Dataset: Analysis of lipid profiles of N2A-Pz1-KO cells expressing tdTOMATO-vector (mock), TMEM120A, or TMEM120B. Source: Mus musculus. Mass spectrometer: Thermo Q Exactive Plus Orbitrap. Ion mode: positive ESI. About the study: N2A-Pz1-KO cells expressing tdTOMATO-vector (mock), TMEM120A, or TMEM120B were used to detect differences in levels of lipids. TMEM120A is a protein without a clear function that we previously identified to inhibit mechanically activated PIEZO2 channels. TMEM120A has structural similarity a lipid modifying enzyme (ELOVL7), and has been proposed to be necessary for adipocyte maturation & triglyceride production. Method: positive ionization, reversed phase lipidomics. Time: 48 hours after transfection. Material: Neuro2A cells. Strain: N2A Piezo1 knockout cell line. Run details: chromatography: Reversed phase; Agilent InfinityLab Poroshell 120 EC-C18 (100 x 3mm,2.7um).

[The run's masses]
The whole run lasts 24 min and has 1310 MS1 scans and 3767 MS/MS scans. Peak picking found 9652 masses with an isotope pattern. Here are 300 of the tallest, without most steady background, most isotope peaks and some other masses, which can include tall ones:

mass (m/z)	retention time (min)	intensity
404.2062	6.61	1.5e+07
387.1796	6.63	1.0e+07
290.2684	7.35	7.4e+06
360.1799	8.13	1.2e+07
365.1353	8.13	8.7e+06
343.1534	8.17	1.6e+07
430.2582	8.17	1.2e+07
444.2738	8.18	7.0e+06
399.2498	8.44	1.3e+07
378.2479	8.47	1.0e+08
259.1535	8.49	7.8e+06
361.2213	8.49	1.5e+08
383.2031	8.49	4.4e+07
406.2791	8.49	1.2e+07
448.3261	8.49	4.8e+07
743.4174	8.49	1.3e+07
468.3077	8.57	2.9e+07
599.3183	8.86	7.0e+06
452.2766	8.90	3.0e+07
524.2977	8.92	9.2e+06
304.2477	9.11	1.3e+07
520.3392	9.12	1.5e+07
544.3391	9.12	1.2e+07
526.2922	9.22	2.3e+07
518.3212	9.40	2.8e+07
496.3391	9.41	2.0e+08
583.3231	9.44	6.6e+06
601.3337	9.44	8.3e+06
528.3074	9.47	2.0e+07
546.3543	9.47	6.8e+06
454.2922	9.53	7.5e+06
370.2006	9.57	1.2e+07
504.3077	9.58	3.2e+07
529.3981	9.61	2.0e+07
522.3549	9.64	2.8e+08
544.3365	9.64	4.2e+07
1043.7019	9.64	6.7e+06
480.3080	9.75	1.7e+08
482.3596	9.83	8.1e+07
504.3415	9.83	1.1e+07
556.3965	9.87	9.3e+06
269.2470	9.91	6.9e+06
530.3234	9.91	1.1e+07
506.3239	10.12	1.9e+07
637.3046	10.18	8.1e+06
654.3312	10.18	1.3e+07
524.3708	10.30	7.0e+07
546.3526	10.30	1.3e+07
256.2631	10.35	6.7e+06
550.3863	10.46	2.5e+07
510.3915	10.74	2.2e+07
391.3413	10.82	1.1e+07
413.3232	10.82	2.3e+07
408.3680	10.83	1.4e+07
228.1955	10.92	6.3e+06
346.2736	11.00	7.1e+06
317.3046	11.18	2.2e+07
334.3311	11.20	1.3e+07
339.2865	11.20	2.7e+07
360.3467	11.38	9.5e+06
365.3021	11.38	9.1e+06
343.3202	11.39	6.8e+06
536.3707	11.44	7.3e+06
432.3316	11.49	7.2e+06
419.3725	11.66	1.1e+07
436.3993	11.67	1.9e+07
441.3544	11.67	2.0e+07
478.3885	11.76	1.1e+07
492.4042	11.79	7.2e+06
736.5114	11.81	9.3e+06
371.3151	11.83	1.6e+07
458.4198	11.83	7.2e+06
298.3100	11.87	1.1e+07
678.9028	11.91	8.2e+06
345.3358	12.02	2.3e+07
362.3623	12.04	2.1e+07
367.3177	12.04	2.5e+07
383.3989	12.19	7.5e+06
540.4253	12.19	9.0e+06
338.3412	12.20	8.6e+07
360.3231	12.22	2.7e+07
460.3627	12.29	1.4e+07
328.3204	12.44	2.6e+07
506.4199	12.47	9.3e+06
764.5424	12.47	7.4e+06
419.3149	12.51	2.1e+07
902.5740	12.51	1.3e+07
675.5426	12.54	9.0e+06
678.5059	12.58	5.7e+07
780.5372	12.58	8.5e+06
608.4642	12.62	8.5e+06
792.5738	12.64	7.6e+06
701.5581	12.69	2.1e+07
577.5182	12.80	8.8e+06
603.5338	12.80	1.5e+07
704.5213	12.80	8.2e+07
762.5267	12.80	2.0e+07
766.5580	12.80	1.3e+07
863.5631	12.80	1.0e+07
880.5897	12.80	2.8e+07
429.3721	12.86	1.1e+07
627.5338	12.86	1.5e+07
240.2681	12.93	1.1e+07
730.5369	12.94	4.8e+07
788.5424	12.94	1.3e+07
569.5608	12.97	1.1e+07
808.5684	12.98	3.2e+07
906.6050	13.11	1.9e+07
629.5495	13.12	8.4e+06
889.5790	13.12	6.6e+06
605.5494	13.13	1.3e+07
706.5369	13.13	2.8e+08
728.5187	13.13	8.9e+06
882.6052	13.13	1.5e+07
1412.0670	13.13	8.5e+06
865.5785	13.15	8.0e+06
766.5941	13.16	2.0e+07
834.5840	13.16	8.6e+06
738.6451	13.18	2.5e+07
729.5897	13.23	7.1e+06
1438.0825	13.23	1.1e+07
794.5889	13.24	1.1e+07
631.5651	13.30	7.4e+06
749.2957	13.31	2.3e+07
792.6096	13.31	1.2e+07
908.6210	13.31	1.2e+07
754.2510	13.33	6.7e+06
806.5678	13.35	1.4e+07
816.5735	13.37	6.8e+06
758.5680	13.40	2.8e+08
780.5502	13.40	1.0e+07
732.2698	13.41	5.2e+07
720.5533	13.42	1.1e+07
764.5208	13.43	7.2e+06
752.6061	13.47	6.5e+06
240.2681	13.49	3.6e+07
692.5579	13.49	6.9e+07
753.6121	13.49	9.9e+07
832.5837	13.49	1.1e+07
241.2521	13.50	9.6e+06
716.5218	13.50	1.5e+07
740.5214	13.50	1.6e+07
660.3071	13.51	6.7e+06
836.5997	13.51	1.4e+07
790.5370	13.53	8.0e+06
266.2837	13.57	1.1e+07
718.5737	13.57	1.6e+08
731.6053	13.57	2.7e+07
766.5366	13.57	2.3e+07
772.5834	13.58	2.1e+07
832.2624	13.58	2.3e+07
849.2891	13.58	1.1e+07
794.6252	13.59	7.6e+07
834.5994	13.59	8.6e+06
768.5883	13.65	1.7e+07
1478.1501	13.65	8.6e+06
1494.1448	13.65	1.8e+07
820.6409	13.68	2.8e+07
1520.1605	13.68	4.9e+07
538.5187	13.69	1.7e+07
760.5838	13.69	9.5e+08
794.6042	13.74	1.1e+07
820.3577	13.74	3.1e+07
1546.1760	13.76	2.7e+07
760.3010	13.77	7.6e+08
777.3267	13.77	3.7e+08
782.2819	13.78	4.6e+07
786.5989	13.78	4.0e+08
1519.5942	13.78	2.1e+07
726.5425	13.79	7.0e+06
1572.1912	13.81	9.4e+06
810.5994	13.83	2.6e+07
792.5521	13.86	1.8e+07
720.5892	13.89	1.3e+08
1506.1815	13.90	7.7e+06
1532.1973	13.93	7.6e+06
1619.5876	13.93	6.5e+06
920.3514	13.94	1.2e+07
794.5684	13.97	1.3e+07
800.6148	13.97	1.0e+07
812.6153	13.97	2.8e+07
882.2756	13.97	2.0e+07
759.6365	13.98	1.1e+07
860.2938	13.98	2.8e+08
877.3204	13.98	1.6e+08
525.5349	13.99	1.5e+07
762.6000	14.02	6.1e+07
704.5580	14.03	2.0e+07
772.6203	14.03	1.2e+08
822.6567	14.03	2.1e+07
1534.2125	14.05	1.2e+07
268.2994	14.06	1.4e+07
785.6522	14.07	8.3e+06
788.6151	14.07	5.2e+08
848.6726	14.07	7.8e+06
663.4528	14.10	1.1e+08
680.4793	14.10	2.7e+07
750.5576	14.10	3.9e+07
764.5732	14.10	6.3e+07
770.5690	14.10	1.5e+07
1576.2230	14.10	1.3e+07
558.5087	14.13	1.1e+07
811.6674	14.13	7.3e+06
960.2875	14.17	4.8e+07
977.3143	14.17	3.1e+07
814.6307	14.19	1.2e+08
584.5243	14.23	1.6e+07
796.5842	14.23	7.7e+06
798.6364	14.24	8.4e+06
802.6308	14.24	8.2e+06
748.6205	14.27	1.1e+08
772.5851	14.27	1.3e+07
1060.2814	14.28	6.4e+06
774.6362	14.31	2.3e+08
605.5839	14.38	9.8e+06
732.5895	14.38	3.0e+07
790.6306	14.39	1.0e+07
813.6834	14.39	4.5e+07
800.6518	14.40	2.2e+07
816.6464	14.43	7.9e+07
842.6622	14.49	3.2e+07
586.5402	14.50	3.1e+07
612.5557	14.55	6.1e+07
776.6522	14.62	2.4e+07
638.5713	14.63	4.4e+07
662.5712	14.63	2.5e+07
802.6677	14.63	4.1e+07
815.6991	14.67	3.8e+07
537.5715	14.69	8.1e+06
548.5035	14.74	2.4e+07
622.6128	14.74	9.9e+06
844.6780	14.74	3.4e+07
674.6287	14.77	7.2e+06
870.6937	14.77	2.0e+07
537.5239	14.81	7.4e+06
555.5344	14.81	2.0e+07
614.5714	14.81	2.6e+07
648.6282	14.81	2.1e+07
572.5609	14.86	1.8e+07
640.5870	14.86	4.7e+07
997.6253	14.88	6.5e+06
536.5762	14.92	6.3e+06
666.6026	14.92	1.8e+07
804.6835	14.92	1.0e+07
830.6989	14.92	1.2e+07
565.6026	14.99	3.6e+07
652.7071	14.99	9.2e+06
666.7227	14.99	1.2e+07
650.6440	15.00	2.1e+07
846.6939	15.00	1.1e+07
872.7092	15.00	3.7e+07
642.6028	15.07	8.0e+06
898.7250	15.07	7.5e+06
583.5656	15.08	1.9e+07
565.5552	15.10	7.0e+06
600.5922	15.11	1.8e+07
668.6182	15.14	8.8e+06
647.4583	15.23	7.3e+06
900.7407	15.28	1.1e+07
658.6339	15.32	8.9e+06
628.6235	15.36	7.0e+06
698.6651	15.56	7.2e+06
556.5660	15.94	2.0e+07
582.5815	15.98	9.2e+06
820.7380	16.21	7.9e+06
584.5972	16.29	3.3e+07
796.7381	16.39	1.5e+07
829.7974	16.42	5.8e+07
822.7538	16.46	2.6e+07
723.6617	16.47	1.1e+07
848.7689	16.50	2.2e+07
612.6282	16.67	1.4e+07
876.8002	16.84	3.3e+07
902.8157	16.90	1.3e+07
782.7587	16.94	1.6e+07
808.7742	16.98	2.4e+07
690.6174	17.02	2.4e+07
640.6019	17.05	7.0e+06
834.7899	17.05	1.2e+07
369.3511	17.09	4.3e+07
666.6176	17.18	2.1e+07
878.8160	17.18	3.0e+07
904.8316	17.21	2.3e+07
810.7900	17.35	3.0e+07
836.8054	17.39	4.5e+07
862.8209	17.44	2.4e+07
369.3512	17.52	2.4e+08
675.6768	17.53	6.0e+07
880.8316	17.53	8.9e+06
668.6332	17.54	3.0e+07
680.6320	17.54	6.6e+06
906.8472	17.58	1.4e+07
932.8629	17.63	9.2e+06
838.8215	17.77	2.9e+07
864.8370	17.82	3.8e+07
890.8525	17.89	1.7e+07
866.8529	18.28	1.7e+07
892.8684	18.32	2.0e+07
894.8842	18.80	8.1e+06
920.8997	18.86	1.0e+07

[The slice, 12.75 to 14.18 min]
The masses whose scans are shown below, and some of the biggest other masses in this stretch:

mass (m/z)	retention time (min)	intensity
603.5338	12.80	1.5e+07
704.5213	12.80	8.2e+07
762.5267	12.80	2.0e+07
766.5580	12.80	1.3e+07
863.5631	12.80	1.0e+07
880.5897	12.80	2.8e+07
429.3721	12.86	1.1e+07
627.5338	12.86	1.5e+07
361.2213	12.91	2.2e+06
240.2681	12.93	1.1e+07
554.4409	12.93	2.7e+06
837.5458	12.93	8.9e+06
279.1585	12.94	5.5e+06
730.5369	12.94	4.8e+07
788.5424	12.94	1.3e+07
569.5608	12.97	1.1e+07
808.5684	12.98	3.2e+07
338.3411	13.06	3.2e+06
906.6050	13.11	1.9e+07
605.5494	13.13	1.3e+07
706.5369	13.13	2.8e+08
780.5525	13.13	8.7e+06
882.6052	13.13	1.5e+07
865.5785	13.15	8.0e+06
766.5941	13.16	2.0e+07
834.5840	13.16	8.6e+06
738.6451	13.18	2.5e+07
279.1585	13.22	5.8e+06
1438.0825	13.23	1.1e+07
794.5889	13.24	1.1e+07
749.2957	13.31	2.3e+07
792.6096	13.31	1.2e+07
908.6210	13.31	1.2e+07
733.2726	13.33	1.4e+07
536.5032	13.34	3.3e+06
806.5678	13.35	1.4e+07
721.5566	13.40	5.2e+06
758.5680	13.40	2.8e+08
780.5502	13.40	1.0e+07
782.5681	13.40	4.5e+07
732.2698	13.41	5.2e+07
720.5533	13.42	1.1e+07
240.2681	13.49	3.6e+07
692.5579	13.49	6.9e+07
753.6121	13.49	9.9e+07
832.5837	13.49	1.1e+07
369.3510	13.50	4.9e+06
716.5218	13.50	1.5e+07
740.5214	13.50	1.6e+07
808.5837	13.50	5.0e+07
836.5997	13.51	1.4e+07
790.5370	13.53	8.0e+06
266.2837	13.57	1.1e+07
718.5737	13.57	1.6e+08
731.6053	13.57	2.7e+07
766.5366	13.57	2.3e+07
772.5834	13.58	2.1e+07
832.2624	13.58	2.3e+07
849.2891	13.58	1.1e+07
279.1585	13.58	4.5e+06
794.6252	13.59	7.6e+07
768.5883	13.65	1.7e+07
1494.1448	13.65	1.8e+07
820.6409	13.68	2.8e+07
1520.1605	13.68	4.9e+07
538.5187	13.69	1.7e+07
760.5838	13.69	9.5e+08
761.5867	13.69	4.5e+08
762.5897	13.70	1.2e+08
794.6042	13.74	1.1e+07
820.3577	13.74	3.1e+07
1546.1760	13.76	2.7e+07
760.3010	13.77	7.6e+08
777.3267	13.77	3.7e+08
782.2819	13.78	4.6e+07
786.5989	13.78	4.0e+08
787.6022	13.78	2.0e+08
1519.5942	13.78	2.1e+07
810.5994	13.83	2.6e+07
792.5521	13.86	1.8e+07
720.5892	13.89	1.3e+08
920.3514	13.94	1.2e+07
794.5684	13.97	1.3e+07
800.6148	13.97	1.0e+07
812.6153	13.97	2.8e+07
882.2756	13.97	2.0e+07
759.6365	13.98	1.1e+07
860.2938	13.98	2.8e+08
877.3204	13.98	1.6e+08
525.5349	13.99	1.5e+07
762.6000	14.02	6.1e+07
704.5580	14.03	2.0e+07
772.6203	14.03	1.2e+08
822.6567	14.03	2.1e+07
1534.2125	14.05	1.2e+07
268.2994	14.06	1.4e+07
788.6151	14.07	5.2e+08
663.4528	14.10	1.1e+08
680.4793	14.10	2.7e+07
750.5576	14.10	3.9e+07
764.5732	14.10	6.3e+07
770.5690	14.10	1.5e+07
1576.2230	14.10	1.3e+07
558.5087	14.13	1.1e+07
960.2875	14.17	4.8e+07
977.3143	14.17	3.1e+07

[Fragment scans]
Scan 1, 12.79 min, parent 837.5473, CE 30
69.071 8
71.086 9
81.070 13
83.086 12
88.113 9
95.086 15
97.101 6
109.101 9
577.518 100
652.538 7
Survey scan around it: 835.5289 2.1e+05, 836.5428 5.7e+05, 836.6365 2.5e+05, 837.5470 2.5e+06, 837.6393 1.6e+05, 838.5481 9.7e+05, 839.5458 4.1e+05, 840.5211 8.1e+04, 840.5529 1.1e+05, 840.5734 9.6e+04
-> Fragment formulas: 109.101 C8H13+, 95.086 C7H11+, 83.086 C6H11+, 81.070 C6H9+. Ion formula C43H82O13P+; adduct and structure open.

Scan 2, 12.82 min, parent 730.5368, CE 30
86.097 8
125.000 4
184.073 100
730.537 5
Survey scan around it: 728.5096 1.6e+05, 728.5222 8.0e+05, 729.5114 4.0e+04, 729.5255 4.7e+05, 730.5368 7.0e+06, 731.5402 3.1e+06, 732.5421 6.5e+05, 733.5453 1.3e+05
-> Fragment formulas: 184.073 C5H15NO4P+, 86.097 C5H12N+. Ion formula C40H77NO8P+; adduct and structure open. (p = 1.00)

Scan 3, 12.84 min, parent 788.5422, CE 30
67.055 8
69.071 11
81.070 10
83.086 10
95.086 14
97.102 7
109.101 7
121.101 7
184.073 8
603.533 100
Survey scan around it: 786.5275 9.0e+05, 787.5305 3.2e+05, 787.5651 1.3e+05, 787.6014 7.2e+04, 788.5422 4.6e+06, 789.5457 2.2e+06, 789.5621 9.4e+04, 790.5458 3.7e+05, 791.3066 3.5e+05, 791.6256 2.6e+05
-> Assigned product ions: 95.086 C7H11+, 83.086 C6H11+, 81.070 C6H9+, 69.071 C5H9+. [M+H]+ of PS 36:2, C42H78NO10P (rule-based lipid annotation).

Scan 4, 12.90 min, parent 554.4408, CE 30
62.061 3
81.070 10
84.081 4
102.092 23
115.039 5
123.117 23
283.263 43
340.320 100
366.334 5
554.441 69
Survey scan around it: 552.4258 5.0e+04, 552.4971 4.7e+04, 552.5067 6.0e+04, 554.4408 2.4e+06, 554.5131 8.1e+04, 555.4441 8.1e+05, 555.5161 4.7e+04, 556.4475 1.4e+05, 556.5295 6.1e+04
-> Assigned product ions: 123.117 C9H15+, 115.039 C5H7O3+, 102.092 C5H12NO+, 81.070 C6H9+. Ion formula C32H60NO6+; adduct and structure open.

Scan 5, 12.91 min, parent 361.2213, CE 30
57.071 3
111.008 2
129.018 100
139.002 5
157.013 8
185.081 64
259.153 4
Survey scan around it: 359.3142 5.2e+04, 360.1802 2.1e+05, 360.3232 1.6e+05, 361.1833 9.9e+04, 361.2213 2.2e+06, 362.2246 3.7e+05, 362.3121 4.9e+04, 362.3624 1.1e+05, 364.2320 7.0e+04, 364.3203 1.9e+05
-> Assigned product ions: 185.081 C9H13O4+, 157.013 C6H5O5+, 129.018 C5H5O4+. Level 2: Tributyl citrate | C18H32O7 | [M+H]+ | CCCCOC(=O)CC(O)(CC(=O)OCCCC)C(=O)OCCCC

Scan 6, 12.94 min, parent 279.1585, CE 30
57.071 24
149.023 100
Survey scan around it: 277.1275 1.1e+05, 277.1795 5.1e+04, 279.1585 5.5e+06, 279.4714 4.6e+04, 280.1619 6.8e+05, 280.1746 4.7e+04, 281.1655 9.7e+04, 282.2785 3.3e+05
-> Assigned ions: 149.023 C8H5O3+, 57.071 C4H9+. Ion C16H23O4+, likely [M+H]+ of C16H22O4; structure open. (p = 1.00) Class: Benzene and substituted derivatives.

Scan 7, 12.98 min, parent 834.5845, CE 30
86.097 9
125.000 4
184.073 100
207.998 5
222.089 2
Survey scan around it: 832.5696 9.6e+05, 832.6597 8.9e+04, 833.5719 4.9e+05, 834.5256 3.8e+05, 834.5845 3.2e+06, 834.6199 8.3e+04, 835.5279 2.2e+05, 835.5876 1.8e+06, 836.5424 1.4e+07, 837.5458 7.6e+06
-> Assigned product ions: 184.073 C5H15NO4P+, 86.097 C5H12N+. A weak lead: PC 36:2;O3, C44H84NO11P, [M+H]+. (p = 0.51)

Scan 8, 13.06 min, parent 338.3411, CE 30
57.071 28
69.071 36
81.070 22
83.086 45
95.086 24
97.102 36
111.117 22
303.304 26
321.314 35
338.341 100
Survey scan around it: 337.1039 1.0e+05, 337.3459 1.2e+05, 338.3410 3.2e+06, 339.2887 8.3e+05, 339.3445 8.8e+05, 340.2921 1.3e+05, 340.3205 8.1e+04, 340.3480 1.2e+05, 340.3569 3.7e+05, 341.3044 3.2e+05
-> Assigned product ions: 83.086 C6H11+, 69.071 C5H9+. Ion C22H44NO+, likely [M+H]+ of C22H43NO; structure open. (p = 0.95)

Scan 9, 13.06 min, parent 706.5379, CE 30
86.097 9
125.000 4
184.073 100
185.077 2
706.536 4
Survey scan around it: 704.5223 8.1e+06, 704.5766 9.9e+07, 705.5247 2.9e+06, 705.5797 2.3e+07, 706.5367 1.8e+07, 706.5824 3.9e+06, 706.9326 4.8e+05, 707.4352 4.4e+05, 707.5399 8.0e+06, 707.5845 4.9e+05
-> Fragment formulas: 184.073 C5H15NO4P+, 86.097 C5H12N+. Lipid: PC 30:0 (C38H76NO8P, [M+H]+). Sum composition; the individual chains are not resolved.

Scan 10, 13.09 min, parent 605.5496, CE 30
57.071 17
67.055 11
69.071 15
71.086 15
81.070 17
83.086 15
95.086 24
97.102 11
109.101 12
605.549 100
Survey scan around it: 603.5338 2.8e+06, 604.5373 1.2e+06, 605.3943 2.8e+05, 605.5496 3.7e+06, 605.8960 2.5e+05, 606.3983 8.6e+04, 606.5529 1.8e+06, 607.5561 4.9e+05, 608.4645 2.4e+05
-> Peaks explained: 95.086 C7H11+, 81.070 C6H9+, 57.071 C4H9+. Ion C39H73O4+, likely [M+H-H2O]+ of C39H74O5; structure open. (p = 0.96) Class: Glycerolipids.

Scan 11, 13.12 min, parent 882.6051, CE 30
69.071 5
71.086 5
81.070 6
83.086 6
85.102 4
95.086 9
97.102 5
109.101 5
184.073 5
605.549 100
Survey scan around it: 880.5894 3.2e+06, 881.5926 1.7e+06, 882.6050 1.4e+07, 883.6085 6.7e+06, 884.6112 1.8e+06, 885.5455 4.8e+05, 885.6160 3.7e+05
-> Peaks explained: 95.086 C7H11+, 83.086 C6H11+, 81.070 C6H9+. Fragments are those of a phosphatidylinositol. Mass fits PI 36:1, C45H85O13P, as [M+NH4]+.

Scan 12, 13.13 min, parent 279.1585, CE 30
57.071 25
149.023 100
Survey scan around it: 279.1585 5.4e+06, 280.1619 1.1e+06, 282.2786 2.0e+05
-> Fragment formulas: 149.023 C8H5O3+, 57.071 C4H9+. Ion C16H23O4+, likely [M+H]+ of C16H22O4; structure open. (p = 1.00) Class: Benzene and substituted derivatives.

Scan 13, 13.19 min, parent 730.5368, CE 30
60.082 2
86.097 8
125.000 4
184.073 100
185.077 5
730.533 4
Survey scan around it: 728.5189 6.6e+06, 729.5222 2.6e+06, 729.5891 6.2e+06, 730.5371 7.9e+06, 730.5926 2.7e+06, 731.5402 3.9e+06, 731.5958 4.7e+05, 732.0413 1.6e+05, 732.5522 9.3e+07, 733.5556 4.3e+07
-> Peaks explained: 184.073 C5H15NO4P+, 86.097 C5H12N+. Fragments are those of a phosphatidylcholine. Mass fits PC 32:2, C40H76NO8P, as [M+H]+.

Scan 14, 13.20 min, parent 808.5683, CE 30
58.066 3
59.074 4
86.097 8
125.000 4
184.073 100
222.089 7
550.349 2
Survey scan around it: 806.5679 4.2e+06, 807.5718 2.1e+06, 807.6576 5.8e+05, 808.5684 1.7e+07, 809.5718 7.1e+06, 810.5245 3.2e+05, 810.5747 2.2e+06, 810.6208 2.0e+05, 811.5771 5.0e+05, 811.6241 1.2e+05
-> Peaks explained: 222.089 C8H17NO4P+, 184.073 C5H15NO4P+, 86.097 C5H12N+. Ion C42H83NO11P+, likely [M+H]+ of C42H82NO11P; structure open. (p = 0.86) Class: Glycerophospholipids.

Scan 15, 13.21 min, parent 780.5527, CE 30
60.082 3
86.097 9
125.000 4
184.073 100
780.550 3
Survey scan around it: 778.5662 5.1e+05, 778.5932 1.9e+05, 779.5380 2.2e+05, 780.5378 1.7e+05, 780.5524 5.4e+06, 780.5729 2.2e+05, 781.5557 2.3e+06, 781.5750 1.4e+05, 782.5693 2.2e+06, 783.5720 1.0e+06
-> Peaks explained: 184.073 C5H15NO4P+, 86.097 C5H12N+. phosphatidylcholine; PC 36:5; C44H78NO8P; [M+H]+.

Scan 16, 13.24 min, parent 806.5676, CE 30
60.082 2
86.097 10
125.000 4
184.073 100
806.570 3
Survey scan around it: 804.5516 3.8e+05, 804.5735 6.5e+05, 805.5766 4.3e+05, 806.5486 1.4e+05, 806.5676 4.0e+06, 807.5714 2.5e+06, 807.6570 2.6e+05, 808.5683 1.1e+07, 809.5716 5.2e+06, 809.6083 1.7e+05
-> Assigned ions: 184.073 C5H15NO4P+, 86.097 C5H12N+. Lipid PC 38:6 (C46H80NO8P, [M+H]+); chains and positions are not fixed. (p = 0.98)

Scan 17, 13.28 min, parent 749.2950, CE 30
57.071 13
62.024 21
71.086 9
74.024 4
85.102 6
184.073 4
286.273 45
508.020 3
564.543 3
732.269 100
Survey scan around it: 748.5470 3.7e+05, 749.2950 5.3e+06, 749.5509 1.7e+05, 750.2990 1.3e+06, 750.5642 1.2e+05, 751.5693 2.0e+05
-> Fragments with one fitting formula: 85.102 C6H13+, 71.086 C5H11+.

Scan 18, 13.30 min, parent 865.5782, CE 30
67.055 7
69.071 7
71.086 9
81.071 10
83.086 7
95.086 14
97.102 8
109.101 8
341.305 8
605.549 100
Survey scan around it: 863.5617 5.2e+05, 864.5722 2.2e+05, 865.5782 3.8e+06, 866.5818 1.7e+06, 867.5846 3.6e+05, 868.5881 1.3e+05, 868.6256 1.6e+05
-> Appears at about the same time as scan 11, and together they fit one molecule, C45H85O13P, as [M+NH4]+ there and [M+H]+ here. So this ion is probably C45H86O13P+.

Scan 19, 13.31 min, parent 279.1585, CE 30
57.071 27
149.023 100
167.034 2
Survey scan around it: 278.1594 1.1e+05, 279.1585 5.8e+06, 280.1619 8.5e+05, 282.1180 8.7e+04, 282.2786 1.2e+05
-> Assigned product ions: 149.023 C8H5O3+, 57.071 C4H9+. Ion C16H23O4+, likely [M+H]+ of C16H22O4; structure open. (p = 1.00) Class: Benzene and substituted derivatives.

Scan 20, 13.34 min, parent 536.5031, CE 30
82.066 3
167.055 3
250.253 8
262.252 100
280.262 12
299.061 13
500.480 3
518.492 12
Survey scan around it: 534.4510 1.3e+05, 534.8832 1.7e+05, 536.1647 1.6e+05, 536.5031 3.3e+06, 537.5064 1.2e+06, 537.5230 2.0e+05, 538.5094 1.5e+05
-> Best ion formula, uncertain: C34H66NO3+. This spectrum alone may not be enough to confirm it.

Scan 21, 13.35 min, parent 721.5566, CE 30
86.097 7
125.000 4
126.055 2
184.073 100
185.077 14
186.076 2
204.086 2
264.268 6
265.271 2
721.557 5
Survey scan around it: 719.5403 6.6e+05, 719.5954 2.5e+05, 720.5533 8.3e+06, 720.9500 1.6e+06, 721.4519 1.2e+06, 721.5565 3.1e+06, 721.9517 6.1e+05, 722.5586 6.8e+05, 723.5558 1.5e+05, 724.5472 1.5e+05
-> Probably PC 31:0, C39H78NO8P, as [M+H]+. The selected precursor is its M+1 isotope peak. (p = 0.89)

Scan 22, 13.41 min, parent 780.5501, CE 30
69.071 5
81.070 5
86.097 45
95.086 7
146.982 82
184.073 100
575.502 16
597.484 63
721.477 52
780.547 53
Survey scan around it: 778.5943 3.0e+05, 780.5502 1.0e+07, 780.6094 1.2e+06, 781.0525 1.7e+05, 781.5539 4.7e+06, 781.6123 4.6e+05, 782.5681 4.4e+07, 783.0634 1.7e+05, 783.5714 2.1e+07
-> Fragments with one fitting formula: 95.086 C7H11+, 86.097 C5H12N+.

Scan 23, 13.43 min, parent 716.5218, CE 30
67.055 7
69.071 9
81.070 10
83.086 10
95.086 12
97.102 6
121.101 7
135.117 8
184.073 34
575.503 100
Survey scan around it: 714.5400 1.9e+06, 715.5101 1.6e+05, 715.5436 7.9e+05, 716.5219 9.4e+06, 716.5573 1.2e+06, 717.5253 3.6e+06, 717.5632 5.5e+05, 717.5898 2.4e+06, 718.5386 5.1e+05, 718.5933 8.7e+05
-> Assigned product ions: 184.073 C5H15NO4P+, 135.117 C10H15+, 95.086 C7H11+, 83.086 C6H11+, 81.070 C6H9+, 69.071 C5H9+. Ion formula C39H75NO8P+; adduct and structure open.

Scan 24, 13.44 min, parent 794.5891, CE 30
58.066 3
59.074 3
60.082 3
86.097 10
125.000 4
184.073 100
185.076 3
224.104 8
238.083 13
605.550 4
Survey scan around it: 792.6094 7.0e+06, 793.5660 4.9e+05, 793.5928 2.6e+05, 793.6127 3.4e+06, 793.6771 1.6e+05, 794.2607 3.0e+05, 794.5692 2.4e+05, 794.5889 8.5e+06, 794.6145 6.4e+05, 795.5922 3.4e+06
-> Assigned product ions: 184.073 C5H15NO4P+, 86.097 C5H12N+. Ion C42H85NO10P+, likely [M+H]+ of C42H84NO10P; structure open. (p = 0.76) Class: Glycerophospholipids.

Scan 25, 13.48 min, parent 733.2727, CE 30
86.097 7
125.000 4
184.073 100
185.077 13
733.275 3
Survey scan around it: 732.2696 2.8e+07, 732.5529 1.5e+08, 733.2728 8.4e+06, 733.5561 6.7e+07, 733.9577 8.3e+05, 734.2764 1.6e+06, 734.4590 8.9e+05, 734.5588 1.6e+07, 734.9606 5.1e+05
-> Fragments with one fitting formula: 86.097 C5H12N+. Tentative formulas, best first: C27H50N4O15PS+ 0.23. The spectrum may be mixed.

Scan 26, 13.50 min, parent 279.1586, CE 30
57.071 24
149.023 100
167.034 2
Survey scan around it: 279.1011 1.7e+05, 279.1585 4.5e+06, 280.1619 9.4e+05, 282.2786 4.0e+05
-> Ion C16H23O4+, likely [M+H]+ of C16H22O4; structure open. (p = 1.00) Class: Benzene and substituted derivatives.

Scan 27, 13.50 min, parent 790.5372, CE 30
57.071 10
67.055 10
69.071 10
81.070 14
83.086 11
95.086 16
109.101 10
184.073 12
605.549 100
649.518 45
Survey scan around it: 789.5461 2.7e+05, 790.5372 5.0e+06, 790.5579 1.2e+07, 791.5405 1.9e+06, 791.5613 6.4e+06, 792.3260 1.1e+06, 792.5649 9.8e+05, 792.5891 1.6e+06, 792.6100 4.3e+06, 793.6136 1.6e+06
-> Best ion formula, uncertain: C45H77NO8P+. This spectrum alone may not be enough to confirm it. The spectrum may be mixed.

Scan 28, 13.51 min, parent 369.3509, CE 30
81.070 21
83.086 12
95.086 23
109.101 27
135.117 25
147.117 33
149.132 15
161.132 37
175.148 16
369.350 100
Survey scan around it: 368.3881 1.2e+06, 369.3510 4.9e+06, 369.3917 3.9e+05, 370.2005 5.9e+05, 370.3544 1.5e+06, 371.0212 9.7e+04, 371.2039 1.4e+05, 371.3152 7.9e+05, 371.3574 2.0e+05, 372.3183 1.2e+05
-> Fragments with one fitting formula: 109.101 C8H13+, 95.086 C7H11+, 83.086 C6H11+, 81.070 C6H9+.

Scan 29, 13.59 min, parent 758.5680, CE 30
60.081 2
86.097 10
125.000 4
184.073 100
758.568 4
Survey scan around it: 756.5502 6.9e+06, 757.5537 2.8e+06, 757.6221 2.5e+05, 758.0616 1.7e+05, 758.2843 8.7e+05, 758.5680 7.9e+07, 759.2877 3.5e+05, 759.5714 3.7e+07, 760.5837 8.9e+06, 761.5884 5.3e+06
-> Lipid PC 34:2 (C42H80NO8P, [M+H]+); chains and positions are not fixed. (p = 0.98)

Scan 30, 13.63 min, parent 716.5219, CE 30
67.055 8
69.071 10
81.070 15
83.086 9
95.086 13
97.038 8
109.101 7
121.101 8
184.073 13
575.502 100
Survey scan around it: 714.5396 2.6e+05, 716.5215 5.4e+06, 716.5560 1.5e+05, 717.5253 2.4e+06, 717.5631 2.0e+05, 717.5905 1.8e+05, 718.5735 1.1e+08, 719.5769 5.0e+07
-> Fragments: 184.073 C5H15NO4P+, 95.086 C7H11+, 81.070 C6H9+. Ion formula C39H75NO8P+; adduct and structure open.

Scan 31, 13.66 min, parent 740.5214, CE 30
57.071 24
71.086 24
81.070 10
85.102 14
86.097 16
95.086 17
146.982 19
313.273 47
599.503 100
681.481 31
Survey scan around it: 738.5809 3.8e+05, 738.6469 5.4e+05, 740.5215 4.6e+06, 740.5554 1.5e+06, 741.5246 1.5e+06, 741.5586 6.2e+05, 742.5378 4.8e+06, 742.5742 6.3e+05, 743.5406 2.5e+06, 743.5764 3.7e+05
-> Assigned product ions: 95.086 C7H11+, 71.086 C5H11+, 57.071 C4H9+. Ion formula C41H75NO8P+; adduct and structure open.

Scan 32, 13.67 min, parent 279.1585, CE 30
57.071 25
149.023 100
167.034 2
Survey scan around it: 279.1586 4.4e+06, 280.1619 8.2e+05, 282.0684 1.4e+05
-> Assigned ions: 149.023 C8H5O3+, 57.071 C4H9+. Ion C16H23O4+, likely [M+H]+ of C16H22O4; structure open. (p = 1.00) Class: Benzene and substituted derivatives.

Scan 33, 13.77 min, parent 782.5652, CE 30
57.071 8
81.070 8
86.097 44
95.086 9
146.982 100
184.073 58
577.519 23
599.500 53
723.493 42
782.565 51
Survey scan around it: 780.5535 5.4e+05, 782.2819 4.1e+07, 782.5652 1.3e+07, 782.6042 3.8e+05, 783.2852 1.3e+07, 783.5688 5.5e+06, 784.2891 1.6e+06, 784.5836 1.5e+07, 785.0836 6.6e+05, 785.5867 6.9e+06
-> Fragment formulas: 577.519 C35H70NaO4+, 146.982 C2H5NaO4P+, 95.086 C7H11+, 86.097 C5H12N+. Best ion formula, uncertain: C42H82NNaO8P+. (p = 0.64) Class: Glycerophospholipids. The spectrum may be mixed.

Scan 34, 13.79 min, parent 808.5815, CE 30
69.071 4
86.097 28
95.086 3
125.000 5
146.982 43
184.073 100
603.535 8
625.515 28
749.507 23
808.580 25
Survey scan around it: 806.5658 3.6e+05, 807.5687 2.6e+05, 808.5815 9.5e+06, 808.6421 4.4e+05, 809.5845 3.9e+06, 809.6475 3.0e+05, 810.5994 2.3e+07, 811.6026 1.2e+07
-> Assigned product ions: 146.982 C2H5NaO4P+, 86.097 C5H12N+, 69.071 C5H9+. Best ion formula, uncertain: C44H84NNaO8P+. (p = 0.52)

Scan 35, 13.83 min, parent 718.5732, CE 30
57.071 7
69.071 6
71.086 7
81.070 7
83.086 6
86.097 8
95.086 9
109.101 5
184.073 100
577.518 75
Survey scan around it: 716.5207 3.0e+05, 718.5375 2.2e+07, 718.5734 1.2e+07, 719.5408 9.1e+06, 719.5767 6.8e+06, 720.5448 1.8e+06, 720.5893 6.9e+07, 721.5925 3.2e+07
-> Ion C40H81NO7P+, likely [M+H]+ of C40H80NO7P; structure open. This scan alone may not settle the call. (p = 0.91) The spectrum may be mixed.

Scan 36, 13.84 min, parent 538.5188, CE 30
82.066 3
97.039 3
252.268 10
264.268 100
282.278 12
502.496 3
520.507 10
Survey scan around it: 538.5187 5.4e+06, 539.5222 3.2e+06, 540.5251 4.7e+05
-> Best ion formula, uncertain: C34H68NO3+. This spectrum alone may not be enough to confirm it.

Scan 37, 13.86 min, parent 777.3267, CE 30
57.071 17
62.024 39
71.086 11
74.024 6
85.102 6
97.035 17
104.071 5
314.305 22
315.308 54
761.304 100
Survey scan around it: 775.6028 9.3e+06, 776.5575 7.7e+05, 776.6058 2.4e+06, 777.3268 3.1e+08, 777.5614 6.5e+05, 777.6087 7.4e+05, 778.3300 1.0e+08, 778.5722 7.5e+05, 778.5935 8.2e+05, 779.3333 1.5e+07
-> Fragments with one fitting formula: 104.071 C4H10NO2+, 85.102 C6H13+, 74.024 C2H4NO2+.

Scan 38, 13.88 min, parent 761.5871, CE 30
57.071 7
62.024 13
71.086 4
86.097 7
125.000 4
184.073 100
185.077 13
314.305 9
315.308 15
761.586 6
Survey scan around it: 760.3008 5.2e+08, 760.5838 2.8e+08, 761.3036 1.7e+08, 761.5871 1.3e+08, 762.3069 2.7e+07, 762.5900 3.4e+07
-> Lipid PC 34:1 (C42H82NO8P, [M+H]+); chains and positions are not fixed. The selected precursor is its M+1 isotope peak. (p = 0.91) The spectrum may be mixed.

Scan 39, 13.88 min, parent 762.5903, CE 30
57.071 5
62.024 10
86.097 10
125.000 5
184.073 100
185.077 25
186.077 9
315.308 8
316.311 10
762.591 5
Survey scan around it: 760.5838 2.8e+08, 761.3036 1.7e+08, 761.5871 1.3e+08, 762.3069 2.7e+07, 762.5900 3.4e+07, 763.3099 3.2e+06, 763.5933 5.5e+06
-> Lipid PC 34:1 (C42H82NO8P, [M+H]+); chains and positions are not fixed. The selected precursor is its M+2 isotope peak. (p = 0.90)

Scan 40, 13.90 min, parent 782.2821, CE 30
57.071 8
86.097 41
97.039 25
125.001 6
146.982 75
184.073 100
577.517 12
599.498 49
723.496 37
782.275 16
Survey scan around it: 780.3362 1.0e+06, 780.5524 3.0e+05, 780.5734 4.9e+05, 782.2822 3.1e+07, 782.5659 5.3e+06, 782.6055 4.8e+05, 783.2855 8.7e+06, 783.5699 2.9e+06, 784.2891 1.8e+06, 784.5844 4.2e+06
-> Fragments with one fitting formula: 86.097 C5H12N+.

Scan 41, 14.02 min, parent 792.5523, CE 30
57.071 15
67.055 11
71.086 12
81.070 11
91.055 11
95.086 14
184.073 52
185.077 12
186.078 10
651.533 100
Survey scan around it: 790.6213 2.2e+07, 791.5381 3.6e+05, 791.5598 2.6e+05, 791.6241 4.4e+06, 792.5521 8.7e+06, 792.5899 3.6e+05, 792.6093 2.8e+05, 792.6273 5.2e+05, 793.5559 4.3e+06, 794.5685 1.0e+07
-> Peaks explained: 184.073 C5H15NO4P+, 95.086 C7H11+, 57.071 C4H9+. Best ion formula, uncertain: C45H79NO8P+. (p = 0.85) Class: Glycerophospholipids.

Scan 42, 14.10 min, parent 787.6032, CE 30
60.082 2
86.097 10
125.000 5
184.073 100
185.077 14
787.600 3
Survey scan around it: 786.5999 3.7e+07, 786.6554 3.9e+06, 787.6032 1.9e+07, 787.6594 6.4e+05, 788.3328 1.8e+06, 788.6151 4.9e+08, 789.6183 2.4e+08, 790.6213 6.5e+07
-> Ion formula C44H85NO8P+; adduct and structure open. (p = 0.98) Class: Glycerophospholipids. The selected precursor is its M+1 isotope peak.

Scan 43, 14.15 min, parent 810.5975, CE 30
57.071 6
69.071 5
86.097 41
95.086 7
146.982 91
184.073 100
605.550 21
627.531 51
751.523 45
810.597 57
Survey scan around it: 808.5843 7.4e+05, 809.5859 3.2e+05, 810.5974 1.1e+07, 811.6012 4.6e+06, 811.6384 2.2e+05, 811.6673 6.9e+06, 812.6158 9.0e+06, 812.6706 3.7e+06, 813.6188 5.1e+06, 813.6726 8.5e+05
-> Ion formula C44H86NNaO8P+; adduct and structure open. This scan alone may not settle the call. (p = 0.93)

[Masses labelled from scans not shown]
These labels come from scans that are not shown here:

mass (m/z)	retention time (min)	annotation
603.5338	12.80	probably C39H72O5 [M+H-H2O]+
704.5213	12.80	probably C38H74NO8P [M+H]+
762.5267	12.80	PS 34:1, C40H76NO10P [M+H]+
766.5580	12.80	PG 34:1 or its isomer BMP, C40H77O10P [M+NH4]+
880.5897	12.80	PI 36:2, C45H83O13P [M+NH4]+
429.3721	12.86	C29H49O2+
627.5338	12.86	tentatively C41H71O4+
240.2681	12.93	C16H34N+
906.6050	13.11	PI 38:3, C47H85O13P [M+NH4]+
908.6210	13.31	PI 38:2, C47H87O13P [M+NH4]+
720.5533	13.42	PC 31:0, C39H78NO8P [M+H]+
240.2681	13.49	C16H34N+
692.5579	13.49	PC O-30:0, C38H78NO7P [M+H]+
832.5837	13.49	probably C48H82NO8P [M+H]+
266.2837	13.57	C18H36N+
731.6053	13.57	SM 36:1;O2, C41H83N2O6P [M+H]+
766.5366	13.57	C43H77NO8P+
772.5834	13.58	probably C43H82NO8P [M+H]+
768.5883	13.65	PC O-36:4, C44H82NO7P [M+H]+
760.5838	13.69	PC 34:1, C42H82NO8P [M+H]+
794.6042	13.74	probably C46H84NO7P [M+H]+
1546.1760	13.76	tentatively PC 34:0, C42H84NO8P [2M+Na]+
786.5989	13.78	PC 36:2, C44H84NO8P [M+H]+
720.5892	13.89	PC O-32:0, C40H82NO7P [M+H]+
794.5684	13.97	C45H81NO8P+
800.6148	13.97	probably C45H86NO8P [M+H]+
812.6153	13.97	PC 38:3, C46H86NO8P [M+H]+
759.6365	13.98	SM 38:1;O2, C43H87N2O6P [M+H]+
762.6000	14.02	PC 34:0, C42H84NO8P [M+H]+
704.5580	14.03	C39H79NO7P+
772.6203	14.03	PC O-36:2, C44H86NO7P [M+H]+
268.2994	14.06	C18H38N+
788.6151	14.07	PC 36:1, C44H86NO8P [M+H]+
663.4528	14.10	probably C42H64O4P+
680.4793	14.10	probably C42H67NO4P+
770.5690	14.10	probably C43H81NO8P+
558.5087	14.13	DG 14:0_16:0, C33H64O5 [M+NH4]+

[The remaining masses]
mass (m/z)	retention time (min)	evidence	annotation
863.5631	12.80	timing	probably [M+H]+ of the molecule that gives 880.5897 (PI 36:2)
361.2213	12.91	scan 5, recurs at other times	putatively Tributyl citrate, C18H32O7 [M+H]+, usually a lab contaminant (perhaps background, or a peak's tail)
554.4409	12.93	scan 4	probably C32H60NO6+
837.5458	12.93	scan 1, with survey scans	probably an isotope peak of 836.5422, and not the ion that its scan alone suggests
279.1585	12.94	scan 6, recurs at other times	probably C16H22O4 [M+H]+ (perhaps background, or a peak's tail)
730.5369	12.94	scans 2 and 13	PC 32:2, C40H76NO8P [M+H]+
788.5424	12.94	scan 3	PS 36:2, C42H78NO10P [M+H]+
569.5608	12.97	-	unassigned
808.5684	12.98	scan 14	probably C42H82NO11P [M+H]+
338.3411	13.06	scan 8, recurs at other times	probably C22H43NO [M+H]+ (perhaps background, or a peak's tail)
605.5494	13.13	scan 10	probably C39H74O5 [M+H-H2O]+
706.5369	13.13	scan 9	PC 30:0, C38H76NO8P [M+H]+
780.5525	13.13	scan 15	PC 36:5, C44H78NO8P [M+H]+
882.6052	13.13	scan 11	PI 36:1, C45H85O13P [M+NH4]+
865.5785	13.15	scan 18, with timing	probably [M+H]+ of the molecule that gives 882.6052 (PI 36:1)
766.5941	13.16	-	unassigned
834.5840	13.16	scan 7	tentatively PC 36:2;O3, C44H84NO11P [M+H]+
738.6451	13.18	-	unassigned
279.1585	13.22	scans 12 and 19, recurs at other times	probably C16H22O4 [M+H]+ (perhaps background, or a peak's tail)
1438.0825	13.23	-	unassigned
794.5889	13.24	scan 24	probably C42H84NO10P [M+H]+
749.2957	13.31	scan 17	unassigned
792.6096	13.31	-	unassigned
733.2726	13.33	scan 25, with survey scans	probably an isotope peak of 732.2698
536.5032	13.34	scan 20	tentatively C34H66NO3+
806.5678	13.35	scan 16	PC 38:6, C46H80NO8P [M+H]+
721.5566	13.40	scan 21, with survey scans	probably an isotope peak of 720.5533
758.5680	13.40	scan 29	PC 34:2, C42H80NO8P [M+H]+
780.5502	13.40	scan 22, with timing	probably [M+Na]+ of the molecule that gives 758.5680 (PC 34:2)
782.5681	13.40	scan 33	tentatively C42H82NNaO8P+ (the spectrum may be mixed)
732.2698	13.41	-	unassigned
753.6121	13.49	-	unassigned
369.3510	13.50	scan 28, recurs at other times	unassigned (perhaps background, or a peak's tail)
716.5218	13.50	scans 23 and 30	probably C39H75NO8P+
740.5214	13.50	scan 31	probably C41H75NO8P+
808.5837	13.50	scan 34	tentatively C44H84NNaO8P+
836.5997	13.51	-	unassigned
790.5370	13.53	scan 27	tentatively C45H77NO8P+ (the spectrum may be mixed)
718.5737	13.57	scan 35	probably C40H80NO7P [M+H]+ (the spectrum may be mixed)
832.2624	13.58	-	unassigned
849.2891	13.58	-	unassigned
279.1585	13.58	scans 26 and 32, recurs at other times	probably C16H22O4 [M+H]+ (perhaps background, or a peak's tail)
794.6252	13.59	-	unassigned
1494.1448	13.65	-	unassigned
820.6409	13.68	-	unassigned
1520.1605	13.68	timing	probably [2M+H]+ of the molecule that gives 760.5838 (PC 34:1)
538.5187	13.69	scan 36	tentatively C34H68NO3+
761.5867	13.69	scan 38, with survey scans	probably an isotope peak of 760.5838
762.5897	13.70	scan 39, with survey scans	probably an isotope peak of 760.5838
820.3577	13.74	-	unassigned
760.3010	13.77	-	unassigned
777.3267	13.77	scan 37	unassigned
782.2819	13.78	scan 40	unassigned
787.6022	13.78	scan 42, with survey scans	probably an isotope peak of 786.5989
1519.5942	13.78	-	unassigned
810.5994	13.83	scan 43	probably C44H86NNaO8P+
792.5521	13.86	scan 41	tentatively C45H79NO8P+
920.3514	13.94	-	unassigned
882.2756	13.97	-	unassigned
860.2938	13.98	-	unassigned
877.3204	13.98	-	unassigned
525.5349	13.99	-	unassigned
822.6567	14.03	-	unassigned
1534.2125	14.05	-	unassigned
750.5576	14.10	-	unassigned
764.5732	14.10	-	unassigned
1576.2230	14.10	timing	probably [2M+H]+ of the molecule that gives 788.6151 (PC 36:1)
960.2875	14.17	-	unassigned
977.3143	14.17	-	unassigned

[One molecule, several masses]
- At 12.80 min, 2 masses probably come from one molecule, PI 36:2 (C45H83O13P): 880.5897 [M+NH4]+ and 863.5631 [M+H]+.
- At 13.13 min, 2 masses probably come from one molecule, PI 36:1 (C45H85O13P): 882.6052 [M+NH4]+ and 865.5785 [M+H]+.
- At 13.40 min, 2 masses probably come from one molecule, PC 34:2 (C42H80NO8P): 758.5680 [M+H]+ and 780.5502 [M+Na]+.
- At 13.69 min, 2 masses probably come from one molecule, PC 34:1 (C42H82NO8P): 760.5838 [M+H]+ and 1520.1605 [2M+H]+.
- At 14.07 min, 2 masses probably come from one molecule, PC 36:1 (C44H86NO8P): 788.6151 [M+H]+ and 1576.2230 [2M+H]+.